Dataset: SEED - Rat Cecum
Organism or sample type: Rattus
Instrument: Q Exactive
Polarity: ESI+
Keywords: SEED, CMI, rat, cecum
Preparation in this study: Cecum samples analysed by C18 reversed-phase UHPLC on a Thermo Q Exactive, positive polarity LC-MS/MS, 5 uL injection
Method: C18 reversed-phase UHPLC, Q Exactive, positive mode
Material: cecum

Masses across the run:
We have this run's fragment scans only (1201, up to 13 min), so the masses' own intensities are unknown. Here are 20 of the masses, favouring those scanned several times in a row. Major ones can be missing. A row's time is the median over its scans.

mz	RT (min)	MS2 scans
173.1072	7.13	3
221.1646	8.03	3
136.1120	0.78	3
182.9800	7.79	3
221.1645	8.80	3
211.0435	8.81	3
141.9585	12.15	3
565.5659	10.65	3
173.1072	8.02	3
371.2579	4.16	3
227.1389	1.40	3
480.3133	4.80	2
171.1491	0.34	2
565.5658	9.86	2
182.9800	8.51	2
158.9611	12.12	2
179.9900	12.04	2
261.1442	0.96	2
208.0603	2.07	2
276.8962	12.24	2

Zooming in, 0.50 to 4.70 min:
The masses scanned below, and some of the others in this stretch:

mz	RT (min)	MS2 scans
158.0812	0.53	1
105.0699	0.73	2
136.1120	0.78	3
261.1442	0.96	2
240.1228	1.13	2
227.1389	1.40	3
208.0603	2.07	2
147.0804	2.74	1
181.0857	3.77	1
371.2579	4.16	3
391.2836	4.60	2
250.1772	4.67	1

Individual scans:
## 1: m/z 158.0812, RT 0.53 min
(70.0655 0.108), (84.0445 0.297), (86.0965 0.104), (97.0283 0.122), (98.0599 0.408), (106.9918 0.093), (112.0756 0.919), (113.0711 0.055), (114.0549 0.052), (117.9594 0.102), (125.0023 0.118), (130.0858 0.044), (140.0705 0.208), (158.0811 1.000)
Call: Ion formula C7H12NO3+; adduct and structure open. Estimated probability 1.00. Class: Carboxylic acids and derivatives.
Structure candidates, most likely first:
  2-(ethylamino)pentanedioic acid, CCNC(CCC(=O)O)C(=O)O as [M+H-H2O]+ (0.10)
  1-ethyl-5-oxopyrrolidine-2-carboxylic acid, CCN1C(=O)CCC1C(=O)O as [M+H]+ (0.06)
  something else (0.84)
Fragment ions:
  70.0655 C4H8N+
  84.0445 C4H6NO+
  86.0965 C5H12N+
  97.0283 C5H5O2+
  98.0599 C5H8NO+
  112.0756 C6H10NO+
  114.0549 C5H8NO2+
  130.0858 C6H12NO2+
  140.0705 C7H10NO2+
  158.0811 C7H12NO3+ (precursor)

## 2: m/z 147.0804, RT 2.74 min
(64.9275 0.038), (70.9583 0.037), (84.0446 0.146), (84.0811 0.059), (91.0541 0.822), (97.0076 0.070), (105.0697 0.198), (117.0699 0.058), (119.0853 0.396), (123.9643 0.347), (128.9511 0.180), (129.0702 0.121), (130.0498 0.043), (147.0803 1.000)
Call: Ion formula C10H11O+; adduct and structure open. Estimated probability 1.00.
Fragment ions:
  91.0541 C7H7+
  105.0697 C8H9+
  117.0699 C9H9+
  119.0853 C9H11+
  129.0702 C10H9+
  147.0803 C10H11O+ (precursor)

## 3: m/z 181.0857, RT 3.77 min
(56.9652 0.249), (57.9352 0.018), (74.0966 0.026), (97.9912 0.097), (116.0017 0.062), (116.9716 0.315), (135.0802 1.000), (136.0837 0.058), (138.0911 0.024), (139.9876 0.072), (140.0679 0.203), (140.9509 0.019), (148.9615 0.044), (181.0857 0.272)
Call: C10H13O3+; most likely C10H12O3 as [M+H]+. No structure assigned. Estimated probability 0.94.
Fragment ions:
  135.0802 C9H11O+
  181.0857 C10H13O3+ (precursor)

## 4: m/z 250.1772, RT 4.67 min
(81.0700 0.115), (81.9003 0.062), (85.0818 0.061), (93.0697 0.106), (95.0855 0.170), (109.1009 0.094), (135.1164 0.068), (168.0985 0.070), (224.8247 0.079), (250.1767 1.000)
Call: Ion formula C13H25NNaO2+; adduct and structure open. Another ion of the same compound would help confirm this. Estimated probability 0.98.
Fragment ions:
  81.0700 C6H9+
  93.0697 C7H9+
  95.0855 C7H11+
  109.1009 C8H13+
  135.1164 C10H15+
  168.0985 C7H15NNaO2+
  250.1767 C13H25NNaO2+ (precursor)

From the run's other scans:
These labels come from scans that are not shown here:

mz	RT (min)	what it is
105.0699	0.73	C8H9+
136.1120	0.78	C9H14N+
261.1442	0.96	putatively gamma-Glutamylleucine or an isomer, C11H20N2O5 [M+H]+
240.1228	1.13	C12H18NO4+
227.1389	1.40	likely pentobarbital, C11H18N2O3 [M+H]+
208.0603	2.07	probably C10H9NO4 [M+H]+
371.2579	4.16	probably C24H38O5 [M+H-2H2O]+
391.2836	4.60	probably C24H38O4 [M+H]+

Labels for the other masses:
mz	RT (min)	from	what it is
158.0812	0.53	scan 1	C7H12NO3+
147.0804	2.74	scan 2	C10H11O+
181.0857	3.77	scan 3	probably C10H12O3 [M+H]+
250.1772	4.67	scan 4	probably C13H25NNaO2+